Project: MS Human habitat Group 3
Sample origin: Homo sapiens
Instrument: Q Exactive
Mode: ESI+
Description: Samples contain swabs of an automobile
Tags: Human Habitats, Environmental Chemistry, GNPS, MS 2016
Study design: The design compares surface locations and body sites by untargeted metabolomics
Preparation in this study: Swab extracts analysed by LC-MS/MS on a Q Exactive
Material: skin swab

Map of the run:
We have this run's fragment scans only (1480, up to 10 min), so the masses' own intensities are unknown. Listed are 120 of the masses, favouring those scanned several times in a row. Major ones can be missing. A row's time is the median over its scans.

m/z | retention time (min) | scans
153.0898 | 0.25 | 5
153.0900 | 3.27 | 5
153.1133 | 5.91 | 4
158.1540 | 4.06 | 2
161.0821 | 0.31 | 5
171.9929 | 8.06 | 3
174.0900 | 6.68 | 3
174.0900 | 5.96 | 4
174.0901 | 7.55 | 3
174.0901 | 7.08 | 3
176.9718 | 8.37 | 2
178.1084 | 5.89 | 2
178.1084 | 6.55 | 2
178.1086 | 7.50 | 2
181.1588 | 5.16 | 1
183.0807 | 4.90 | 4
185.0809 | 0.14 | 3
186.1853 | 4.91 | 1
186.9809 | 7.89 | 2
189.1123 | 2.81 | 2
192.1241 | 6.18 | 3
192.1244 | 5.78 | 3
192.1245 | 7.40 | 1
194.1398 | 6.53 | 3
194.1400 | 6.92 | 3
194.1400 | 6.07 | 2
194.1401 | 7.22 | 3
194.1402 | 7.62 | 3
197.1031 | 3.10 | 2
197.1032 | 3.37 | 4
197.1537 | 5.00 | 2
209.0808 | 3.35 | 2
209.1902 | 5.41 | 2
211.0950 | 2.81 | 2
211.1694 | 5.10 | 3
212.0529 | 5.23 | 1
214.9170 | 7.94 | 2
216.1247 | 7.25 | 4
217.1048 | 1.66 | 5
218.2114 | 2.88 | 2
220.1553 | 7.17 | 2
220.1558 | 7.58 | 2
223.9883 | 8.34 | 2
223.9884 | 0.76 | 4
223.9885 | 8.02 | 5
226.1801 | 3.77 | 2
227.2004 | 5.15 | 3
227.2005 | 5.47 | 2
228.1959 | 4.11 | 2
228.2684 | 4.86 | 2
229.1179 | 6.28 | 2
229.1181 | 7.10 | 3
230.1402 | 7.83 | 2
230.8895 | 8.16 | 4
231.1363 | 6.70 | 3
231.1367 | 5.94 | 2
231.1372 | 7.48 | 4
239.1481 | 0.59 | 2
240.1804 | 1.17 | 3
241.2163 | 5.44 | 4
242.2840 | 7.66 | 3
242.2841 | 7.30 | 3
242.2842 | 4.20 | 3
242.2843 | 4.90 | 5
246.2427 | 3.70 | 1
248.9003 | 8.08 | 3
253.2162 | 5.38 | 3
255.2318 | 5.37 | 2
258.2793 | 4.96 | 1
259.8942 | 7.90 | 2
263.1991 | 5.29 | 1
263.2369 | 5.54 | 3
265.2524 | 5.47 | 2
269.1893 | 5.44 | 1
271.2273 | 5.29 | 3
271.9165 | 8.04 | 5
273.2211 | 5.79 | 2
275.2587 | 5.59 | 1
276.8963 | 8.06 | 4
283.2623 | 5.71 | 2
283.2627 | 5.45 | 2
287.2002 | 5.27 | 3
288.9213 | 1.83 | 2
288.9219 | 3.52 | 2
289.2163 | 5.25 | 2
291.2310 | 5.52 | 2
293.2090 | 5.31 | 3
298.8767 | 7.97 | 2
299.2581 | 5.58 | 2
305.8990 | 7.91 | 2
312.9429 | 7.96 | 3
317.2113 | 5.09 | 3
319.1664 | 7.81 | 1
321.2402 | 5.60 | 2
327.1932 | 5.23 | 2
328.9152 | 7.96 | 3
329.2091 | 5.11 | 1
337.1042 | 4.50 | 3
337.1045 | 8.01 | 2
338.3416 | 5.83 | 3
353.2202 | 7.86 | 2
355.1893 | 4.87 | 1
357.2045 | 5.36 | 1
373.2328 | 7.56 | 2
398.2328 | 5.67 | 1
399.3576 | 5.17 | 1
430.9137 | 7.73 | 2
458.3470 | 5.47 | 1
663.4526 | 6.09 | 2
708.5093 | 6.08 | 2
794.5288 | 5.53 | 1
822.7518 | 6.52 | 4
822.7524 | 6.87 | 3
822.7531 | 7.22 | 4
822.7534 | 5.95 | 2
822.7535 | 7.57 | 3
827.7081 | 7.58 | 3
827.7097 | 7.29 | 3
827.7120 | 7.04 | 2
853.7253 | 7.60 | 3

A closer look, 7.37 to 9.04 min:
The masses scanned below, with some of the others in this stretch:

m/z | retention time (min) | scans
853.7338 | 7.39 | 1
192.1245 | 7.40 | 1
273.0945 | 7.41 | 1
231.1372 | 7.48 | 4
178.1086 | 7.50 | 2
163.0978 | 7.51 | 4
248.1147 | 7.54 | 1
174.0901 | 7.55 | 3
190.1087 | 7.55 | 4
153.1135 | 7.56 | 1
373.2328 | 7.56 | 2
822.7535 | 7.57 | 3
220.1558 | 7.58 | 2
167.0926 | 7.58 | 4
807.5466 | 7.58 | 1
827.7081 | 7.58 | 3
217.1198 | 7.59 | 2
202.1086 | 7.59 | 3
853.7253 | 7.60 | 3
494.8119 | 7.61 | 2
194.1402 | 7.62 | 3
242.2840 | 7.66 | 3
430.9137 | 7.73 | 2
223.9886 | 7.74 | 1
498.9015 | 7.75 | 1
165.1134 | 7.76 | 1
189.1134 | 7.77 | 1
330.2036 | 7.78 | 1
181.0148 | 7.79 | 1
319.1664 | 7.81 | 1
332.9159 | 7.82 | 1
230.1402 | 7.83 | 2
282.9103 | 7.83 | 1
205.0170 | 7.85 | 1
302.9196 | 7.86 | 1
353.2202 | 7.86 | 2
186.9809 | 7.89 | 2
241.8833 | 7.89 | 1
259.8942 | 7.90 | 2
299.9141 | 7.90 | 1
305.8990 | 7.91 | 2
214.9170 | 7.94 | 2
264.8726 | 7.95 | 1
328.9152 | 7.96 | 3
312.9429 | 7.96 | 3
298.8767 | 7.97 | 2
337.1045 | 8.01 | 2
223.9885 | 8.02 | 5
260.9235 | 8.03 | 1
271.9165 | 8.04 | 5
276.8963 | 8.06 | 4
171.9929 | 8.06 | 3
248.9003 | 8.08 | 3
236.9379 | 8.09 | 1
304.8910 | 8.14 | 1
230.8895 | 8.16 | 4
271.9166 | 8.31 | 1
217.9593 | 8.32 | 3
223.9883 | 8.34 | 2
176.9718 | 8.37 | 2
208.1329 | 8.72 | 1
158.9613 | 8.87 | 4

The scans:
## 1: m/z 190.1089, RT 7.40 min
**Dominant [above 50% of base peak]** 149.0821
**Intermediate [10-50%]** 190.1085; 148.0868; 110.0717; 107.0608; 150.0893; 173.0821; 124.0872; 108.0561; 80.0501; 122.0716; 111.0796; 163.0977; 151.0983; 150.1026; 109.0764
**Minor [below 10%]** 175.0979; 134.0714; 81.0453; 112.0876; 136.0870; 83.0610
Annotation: Ion formula C9H12N5+; adduct and structure open. (p = 0.97).
Annotated peaks:
  80.0501 C5H6N+ (C4H6N4 lost)
  81.0453 C4H5N2+ (C5H7N3 lost)
  83.0610 C4H7N2+ (C5H5N3 lost)
  107.0608 C6H7N2+ (C3H5N3 lost)
  108.0561 C5H6N3+ (C4H6N2 lost)
  109.0764 C6H9N2+ (C3H3N3 lost)
  110.0717 C5H8N3+ (C4H4N2 lost)
  112.0876 C5H10N3+ (C4H2N2 lost)
  122.0716 C6H8N3+ (C3H4N2 lost)
  124.0872 C6H10N3+ (C3H2N2 lost)
  134.0714 C7H8N3+ (C2H4N2 lost)
  136.0870 C7H10N3+ (C2H2N2 lost)
  148.0868 C8H10N3+ (CH2N2 lost)
  149.0821 C7H9N4+ (C2H3N lost)
  150.1026 C8H12N3+ (CN2 lost)
  151.0983 C7H11N4+ (C2HN lost)
  163.0977 C8H11N4+ (HCN lost)
  173.0821 C9H9N4+ (NH3 lost)
  190.1085 C9H12N5+ (precursor)

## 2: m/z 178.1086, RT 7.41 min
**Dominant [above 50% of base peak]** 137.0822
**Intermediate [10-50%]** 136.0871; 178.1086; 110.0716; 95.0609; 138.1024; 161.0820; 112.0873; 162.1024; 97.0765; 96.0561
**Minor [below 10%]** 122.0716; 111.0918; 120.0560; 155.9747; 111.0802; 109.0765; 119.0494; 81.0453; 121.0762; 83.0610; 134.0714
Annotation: Ion formula C8H12N5+; adduct and structure open. (p = 1.00).
Annotated peaks:
  81.0453 C4H5N2+ (C4H7N3 lost)
  83.0610 C4H7N2+ (C4H5N3 lost)
  95.0609 C5H7N2+ (C3H5N3 lost)
  96.0561 C4H6N3+ (C4H6N2 lost)
  97.0765 C5H9N2+ (C3H3N3 lost)
  109.0765 C6H9N2+ (C2H3N3 lost)
  110.0716 C5H8N3+ (C3H4N2 lost)
  111.0918 C6H11N2+ (C2HN3 lost)
  112.0873 C5H10N3+ (C3H2N2 lost)
  120.0560 C6H6N3+ (C2H6N2 lost)
  121.0762 C7H9N2+ (CH3N3 lost)
  122.0716 C6H8N3+ (C2H4N2 lost)
  134.0714 C7H8N3+ (CH4N2 lost)
  136.0871 C7H10N3+ (CH2N2 lost)
  137.0822 C6H9N4+ (C2H3N lost)
  138.1024 C7H12N3+ (CN2 lost)
  161.0820 C8H9N4+ (NH3 lost)
  178.1086 C8H12N5+ (precursor)

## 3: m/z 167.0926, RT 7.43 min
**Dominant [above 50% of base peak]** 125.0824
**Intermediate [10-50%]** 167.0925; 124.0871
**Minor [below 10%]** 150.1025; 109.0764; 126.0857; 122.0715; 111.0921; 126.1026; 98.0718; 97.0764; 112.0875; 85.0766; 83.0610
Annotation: C7H11N4O+; most likely C7H10N4O as [M+H]+. No structure assigned. (p = 0.95). Class: Organonitrogen compounds.
Annotated peaks:
  109.0764 C6H9N2+ (CH2N2O lost)
  122.0715 C6H8N3+ (CH3NO lost)
  124.0871 C6H10N3+ (HNCO lost)
  125.0824 C5H9N4+ (C2H2O lost)
  167.0925 C7H11N4O+ (precursor)
Chance of each structure for C7H10N4O [M+H]+:
  CC(=O)Nc1nc(C)nc(C)n1 (in silico), p=0.06
  CC(=O)Nc1nnc(C)c(C)n1 (in silico), p=0.05
  N-[6-(methylamino)pyrimidin-4-yl]acetamide, CNc1cc(NC(C)=O)ncn1, p=0.04
  other, p=0.85

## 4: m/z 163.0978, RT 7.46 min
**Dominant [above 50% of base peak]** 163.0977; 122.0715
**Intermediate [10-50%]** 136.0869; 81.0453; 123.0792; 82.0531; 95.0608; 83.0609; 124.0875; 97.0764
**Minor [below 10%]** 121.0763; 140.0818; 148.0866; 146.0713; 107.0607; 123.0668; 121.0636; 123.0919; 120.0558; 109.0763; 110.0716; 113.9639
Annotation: Ion formula C8H11N4+; adduct and structure open. (p = 1.00).
Annotated peaks:
  81.0453 C4H5N2+ (C4H6N2 lost)
  83.0609 C4H7N2+ (C4H4N2 lost)
  95.0608 C5H7N2+ (C3H4N2 lost)
  97.0764 C5H9N2+ (C3H2N2 lost)
  107.0607 C6H7N2+ (C2H4N2 lost)
  109.0763 C6H9N2+ (C2H2N2 lost)
  110.0716 C5H8N3+ (C3H3N lost)
  120.0558 C6H6N3+ (C2H5N lost)
  121.0763 C7H9N2+ (CH2N2 lost)
  122.0715 C6H8N3+ (C2H3N lost)
  123.0668 C5H7N4+ (C3H4 lost)
  123.0792 C6H9N3+•
  123.0919 C7H11N2+ (CN2 lost)
  124.0875 C6H10N3+ (C2HN lost)
  136.0869 C7H10N3+ (HCN lost)
  146.0713 C8H8N3+ (NH3 lost)
  163.0977 C8H11N4+ (precursor)

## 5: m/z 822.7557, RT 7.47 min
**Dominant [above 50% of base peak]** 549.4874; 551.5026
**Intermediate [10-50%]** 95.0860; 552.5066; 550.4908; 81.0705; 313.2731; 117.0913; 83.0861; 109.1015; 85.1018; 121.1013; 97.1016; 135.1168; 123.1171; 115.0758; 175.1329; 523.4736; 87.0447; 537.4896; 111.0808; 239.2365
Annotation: triacylglycerol; TG 48:1; C51H96O6; [M+NH4]+.
Annotated peaks:
  81.0705 C6H9+
  83.0861 C6H11+
  85.1018 C6H13+
  87.0447 C4H7O2+
  95.0860 C7H11+
  97.1016 C7H13+
  109.1015 C8H13+
  111.0808 C7H11O+
  115.0758 C6H11O2+
  117.0913 C6H13O2+
  121.1013 C9H13+
  123.1171 C9H15+
  135.1168 C10H15+
  175.1329 C9H19O3+
  523.4736 C33H63O4+
  537.4896 C34H65O4+
  549.4874 C35H65O4+
  551.5026 C35H67O4+

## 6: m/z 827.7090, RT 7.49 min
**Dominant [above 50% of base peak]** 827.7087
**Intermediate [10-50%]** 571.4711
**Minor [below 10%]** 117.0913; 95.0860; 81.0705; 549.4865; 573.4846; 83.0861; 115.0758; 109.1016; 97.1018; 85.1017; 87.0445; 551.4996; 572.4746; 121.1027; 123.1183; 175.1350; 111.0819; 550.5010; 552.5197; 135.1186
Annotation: Elutes with scan 5, and together they fit one molecule, C51H96O6, as [M+NH4]+ there and [M+Na]+ here. That would make the ion C51H96NaO6+.
Annotated peaks:
  81.0705 C6H9+
  83.0861 C6H11+
  85.1017 C6H13+
  87.0445 C4H7O2+
  95.0860 C7H11+
  97.1018 C7H13+
  109.1016 C8H13+
  115.0758 C6H11O2+
  117.0913 C6H13O2+
  549.4865 C33H66NaO4+
  571.4711 C35H64NaO4+
  573.4846 C35H66NaO4+
  827.7087 C51H96NaO6+ (precursor)

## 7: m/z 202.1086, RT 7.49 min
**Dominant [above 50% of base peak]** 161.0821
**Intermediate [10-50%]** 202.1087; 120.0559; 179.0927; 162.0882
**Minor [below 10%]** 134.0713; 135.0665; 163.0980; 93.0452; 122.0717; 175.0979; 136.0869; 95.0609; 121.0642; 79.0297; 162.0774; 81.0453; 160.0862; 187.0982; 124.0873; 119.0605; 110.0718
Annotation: Ion formula C10H12N5+; adduct and structure open. (p = 0.99).
Annotated peaks:
  79.0297 C4H3N2+ (C6H9N3 lost)
  93.0452 C5H5N2+ (C5H7N3 lost)
  95.0609 C5H7N2+ (C5H5N3 lost)
  120.0559 C6H6N3+ (C4H6N2 lost)
  122.0717 C6H8N3+ (C4H4N2 lost)
  134.0713 C7H8N3+ (C3H4N2 lost)
  135.0665 C6H7N4+ (C4H5N lost)
  136.0869 C7H10N3+ (C3H2N2 lost)
  161.0821 C8H9N4+ (C2H3N lost)
  162.0774 C7H8N5+ (C3H4 lost)
  163.0980 C8H11N4+ (C2HN lost)
  175.0979 C9H11N4+ (HCN lost)
  202.1087 C10H12N5+ (precursor)

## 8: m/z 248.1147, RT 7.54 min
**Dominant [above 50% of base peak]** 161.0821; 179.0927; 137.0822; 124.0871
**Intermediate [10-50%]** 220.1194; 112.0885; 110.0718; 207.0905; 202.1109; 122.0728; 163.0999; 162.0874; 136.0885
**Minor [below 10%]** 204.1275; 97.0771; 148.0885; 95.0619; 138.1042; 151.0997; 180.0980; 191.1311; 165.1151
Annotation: Ion formula probably C11H14N5O2+. (p = 0.61).
Annotated peaks:
  97.0771 C5H9N2+ (C6H5N3O2 lost)
  110.0718 C5H8N3+ (C6H6N2O2 lost)
  122.0728 C8H10O+•
  124.0871 C6H10N3+ (C5H4N2O2 lost)
  137.0822 C6H9N4+ (C5H5NO2 lost)
  161.0821 C8H9N4+ (C3H5NO2 lost)
  165.1151 C8H13N4+ (C3HNO2 lost)
  179.0927 C8H11N4O+ (C3H3NO lost)
  220.1194 C10H14N5O+ (CO lost)

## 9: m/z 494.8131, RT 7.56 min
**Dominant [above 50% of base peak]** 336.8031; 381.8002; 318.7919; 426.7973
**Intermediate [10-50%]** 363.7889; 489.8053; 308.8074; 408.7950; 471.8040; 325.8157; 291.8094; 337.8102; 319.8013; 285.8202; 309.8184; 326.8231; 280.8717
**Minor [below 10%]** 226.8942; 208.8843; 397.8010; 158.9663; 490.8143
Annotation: Reads as inorganic or metal-containing ion. (p = 0.80)

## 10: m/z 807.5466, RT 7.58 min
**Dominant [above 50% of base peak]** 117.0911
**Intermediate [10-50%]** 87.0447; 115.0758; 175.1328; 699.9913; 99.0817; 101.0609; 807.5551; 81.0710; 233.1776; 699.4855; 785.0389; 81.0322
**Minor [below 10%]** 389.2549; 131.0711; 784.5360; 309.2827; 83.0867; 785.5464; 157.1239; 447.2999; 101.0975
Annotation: By mass alone: 131.0711 C6H11O3+, 115.0758 C6H11O2+, 101.0609 C5H9O2+, 87.0447 C4H7O2+, 81.0710 C6H9+. No formula scored well. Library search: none.

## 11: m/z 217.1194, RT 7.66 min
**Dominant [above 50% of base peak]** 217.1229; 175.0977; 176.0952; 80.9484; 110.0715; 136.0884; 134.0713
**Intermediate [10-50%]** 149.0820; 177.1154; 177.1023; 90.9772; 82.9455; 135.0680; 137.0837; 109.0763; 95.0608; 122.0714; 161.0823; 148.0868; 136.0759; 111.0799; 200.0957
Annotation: By mass alone: 148.0868 C8H10N3+, 134.0713 C7H8N3+, 122.0714 C6H8N3+, 110.0715 C5H8N3+, 109.0763 C6H9N2+, 95.0608 C5H7N2+. Often a marker: 110.0715 (histidine immonium); isomers are possible. No formula scored well. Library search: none.

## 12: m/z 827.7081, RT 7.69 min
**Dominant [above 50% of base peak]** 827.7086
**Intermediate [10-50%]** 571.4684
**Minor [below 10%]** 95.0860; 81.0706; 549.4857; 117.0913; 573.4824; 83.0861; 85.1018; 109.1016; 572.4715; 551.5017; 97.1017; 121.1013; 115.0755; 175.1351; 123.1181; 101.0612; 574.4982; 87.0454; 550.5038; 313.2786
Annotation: This mass peaks at the same time as that of scan 5, and together they fit one molecule, C51H96O6, as [M+NH4]+ there and [M+Na]+ here. So this ion is probably C51H96NaO6+.
Annotated peaks:
  81.0706 C6H9+
  83.0861 C6H11+
  85.1018 C6H13+
  95.0860 C7H11+
  97.1017 C7H13+
  109.1016 C8H13+
  115.0755 C6H11O2+
  117.0913 C6H13O2+
  121.1013 C9H13+
  123.1181 C9H15+
  549.4857 C33H66NaO4+
  551.5017 C33H68NaO4+
  574.4982 C37H66O4+•
  827.7086 C51H96NaO6+ (precursor)

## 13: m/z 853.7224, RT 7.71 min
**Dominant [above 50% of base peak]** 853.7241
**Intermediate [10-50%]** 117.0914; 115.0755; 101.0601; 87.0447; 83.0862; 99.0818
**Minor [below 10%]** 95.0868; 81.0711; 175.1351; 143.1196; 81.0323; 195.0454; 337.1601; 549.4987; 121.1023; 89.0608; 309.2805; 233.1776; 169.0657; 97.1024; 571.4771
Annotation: Ion formula probably C53H98NaO6+. (p = 0.59).
Annotated peaks:
  81.0323 C3H6NaO+
  81.0711 C6H9+
  83.0862 C6H11+
  87.0447 C4H7O2+
  95.0868 C7H11+
  97.1024 C7H13+
  101.0601 C5H9O2+
  115.0755 C6H11O2+
  117.0914 C6H13O2+
  121.1023 C9H13+
  169.0657 C12H9O+
  309.2805 C20H37O2+
  853.7241 C53H98NaO6+ (precursor)

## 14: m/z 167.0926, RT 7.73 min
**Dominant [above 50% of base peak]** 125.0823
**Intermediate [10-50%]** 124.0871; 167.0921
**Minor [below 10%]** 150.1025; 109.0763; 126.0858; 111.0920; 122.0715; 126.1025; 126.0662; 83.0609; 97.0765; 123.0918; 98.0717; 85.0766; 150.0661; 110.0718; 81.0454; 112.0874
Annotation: Ion formula C7H11N4O+; adduct and structure open. (p = 0.98). Class: Organonitrogen compounds.
Annotated peaks:
  109.0763 C6H9N2+ (CH2N2O lost)
  111.0920 C6H11N2+ (CN2O lost)
  122.0715 C6H8N3+ (CH3NO lost)
  124.0871 C6H10N3+ (HNCO lost)
  125.0823 C5H9N4+ (C2H2O lost)
  167.0921 C7H11N4O+ (precursor)

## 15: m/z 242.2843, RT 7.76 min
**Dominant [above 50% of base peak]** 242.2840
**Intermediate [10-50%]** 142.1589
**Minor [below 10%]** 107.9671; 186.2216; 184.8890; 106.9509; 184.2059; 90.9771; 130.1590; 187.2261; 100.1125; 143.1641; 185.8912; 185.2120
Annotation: Ion formula C16H36N+; adduct and structure open. (p = 0.98). Class: Organonitrogen compounds.
Annotated peaks:
  100.1125 C6H14N+ (C10H22 lost)
  130.1590 C8H20N+ (C8H16 lost)
  142.1589 C9H20N+ (C7H16 lost)
  184.2059 C12H26N+ (C4H10 lost)
  186.2216 C12H28N+ (C4H8 lost)
  242.2840 C16H36N+ (precursor)

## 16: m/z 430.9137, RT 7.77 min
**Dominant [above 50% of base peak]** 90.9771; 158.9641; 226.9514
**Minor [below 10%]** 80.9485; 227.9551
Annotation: Reads as salt cluster ion. (p = 0.84)

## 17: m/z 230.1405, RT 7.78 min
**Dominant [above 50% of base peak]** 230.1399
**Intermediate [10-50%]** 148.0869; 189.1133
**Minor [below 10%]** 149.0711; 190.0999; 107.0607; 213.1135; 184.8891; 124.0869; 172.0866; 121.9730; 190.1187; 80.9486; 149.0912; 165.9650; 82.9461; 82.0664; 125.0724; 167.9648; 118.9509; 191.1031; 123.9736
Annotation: Ion formula C12H16N5+; adduct and structure open. (p = 0.94).
Annotated peaks:
  82.0664 C5H8N+ (C7H8N4 lost)
  107.0607 C6H7N2+ (C6H9N3 lost)
  124.0869 C6H10N3+ (C6H6N2 lost)
  148.0869 C8H10N3+ (C4H6N2 lost)
  149.0711 C6H7N5+•
  172.0866 C10H10N3+ (C2H6N2 lost)
  189.1133 C10H13N4+ (C2H3N lost)
  213.1135 C12H13N4+ (NH3 lost)
  230.1399 C12H16N5+ (precursor)

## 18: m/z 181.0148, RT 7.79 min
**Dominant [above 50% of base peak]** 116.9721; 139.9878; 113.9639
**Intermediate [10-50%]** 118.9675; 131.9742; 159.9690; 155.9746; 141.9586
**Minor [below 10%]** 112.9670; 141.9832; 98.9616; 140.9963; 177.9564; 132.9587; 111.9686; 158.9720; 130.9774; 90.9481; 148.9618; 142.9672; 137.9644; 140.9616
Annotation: Reads as inorganic or metal-containing ion. (p = 0.80)

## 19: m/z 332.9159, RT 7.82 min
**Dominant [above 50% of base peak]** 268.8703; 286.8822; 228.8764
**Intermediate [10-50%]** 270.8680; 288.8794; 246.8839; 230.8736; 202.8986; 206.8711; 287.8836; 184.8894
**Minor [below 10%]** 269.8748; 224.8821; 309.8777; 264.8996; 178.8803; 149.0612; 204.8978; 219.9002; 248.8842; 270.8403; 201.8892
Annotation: Reads as inorganic or metal-containing ion. (p = 0.80)

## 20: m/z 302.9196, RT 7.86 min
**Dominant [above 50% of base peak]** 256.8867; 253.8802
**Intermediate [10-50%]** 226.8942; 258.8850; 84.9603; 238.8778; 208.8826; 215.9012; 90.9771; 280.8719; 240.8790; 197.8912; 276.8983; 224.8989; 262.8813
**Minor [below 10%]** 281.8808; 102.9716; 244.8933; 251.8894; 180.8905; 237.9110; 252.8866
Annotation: Reads as inorganic or metal-containing ion. (p = 0.80)

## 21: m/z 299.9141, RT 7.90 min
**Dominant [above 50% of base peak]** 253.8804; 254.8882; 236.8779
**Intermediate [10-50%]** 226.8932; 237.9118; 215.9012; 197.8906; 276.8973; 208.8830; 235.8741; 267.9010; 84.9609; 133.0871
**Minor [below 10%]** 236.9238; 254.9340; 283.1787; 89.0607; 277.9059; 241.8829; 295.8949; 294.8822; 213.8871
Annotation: Reads as inorganic or metal-containing ion. (p = 0.80)

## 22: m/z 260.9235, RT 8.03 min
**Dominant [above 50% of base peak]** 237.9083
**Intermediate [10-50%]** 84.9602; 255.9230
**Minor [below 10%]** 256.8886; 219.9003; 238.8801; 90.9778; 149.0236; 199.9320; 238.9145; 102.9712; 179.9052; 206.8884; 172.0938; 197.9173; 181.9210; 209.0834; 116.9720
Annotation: Reads as inorganic or metal-containing ion. (p = 0.80)

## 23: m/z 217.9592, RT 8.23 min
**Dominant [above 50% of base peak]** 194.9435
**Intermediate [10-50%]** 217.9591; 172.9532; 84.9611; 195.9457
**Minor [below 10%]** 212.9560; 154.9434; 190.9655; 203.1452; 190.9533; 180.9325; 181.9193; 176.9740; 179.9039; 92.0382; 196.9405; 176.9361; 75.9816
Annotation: Reads as inorganic or metal-containing ion. (p = 0.80)

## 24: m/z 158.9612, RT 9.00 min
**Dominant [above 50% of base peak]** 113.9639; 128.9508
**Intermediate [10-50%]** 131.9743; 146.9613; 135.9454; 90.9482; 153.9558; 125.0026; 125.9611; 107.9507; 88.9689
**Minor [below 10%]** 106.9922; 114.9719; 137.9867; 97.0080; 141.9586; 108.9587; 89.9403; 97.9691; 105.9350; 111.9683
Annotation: Reads as inorganic or metal-containing ion. (p = 0.80)

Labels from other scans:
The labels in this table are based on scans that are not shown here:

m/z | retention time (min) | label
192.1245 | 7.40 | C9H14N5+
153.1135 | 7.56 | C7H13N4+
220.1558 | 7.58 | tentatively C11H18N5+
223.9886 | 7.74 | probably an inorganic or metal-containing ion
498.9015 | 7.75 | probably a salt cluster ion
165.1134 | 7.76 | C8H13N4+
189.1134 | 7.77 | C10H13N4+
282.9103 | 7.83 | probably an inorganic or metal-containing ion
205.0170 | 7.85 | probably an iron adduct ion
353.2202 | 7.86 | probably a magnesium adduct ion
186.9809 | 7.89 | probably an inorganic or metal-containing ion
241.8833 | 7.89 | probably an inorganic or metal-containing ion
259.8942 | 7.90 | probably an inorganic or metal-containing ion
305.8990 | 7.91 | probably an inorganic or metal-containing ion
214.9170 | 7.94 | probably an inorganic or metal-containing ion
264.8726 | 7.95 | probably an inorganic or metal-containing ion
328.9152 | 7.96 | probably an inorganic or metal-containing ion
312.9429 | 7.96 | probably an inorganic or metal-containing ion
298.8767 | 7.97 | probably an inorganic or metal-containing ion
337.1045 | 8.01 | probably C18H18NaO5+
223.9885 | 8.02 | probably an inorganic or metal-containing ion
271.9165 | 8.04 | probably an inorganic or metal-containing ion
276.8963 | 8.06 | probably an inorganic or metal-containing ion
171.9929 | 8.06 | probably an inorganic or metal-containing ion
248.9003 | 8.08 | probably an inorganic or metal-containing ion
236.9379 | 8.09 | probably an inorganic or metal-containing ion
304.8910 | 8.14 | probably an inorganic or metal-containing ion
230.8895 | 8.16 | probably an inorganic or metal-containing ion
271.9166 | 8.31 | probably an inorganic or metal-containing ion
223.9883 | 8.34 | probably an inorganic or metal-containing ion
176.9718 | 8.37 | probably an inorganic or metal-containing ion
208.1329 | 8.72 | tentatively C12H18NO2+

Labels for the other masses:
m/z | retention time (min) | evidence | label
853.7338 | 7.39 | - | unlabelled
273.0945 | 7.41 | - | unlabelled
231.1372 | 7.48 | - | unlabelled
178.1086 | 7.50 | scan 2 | C8H12N5+
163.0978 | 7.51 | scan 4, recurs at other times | C8H11N4+ (perhaps background, or a peak's tail)
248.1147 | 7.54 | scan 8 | tentatively C11H14N5O2+
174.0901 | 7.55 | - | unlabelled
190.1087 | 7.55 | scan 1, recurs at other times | C9H12N5+ (perhaps background, or a peak's tail)
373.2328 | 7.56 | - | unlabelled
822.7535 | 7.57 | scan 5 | TG 48:1, C51H96O6 [M+NH4]+
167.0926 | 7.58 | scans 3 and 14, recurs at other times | probably C7H10N4O [M+H]+ (perhaps background, or a peak's tail)
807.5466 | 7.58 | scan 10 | unlabelled
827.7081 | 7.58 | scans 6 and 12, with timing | probably [M+Na]+ of the molecule that gives 822.7535 (TG 48:1)
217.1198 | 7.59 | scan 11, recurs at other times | unlabelled (perhaps background, or a peak's tail)
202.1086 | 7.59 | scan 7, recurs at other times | C10H12N5+ (perhaps background, or a peak's tail)
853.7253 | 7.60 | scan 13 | tentatively C53H98NaO6+
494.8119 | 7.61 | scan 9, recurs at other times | probably an inorganic or metal-containing ion (perhaps background, or a peak's tail)
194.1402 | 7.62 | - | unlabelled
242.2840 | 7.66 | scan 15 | C16H36N+
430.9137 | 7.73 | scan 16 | probably a salt cluster ion
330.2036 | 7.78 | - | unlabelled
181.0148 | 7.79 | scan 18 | probably an inorganic or metal-containing ion
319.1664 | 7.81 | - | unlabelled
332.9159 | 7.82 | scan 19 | probably an inorganic or metal-containing ion
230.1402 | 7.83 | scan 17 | C12H16N5+
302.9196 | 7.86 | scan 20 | probably an inorganic or metal-containing ion
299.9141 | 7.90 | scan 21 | probably an inorganic or metal-containing ion
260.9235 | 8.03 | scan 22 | probably an inorganic or metal-containing ion
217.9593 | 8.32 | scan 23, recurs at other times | probably an inorganic or metal-containing ion (perhaps background, or a peak's tail)
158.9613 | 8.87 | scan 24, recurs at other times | probably an inorganic or metal-containing ion (perhaps background, or a peak's tail)

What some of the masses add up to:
- At 7.57 min, 2 masses probably come from one molecule, TG 48:1 (C51H96O6): 822.7535 [M+NH4]+ and 827.7081 [M+Na]+.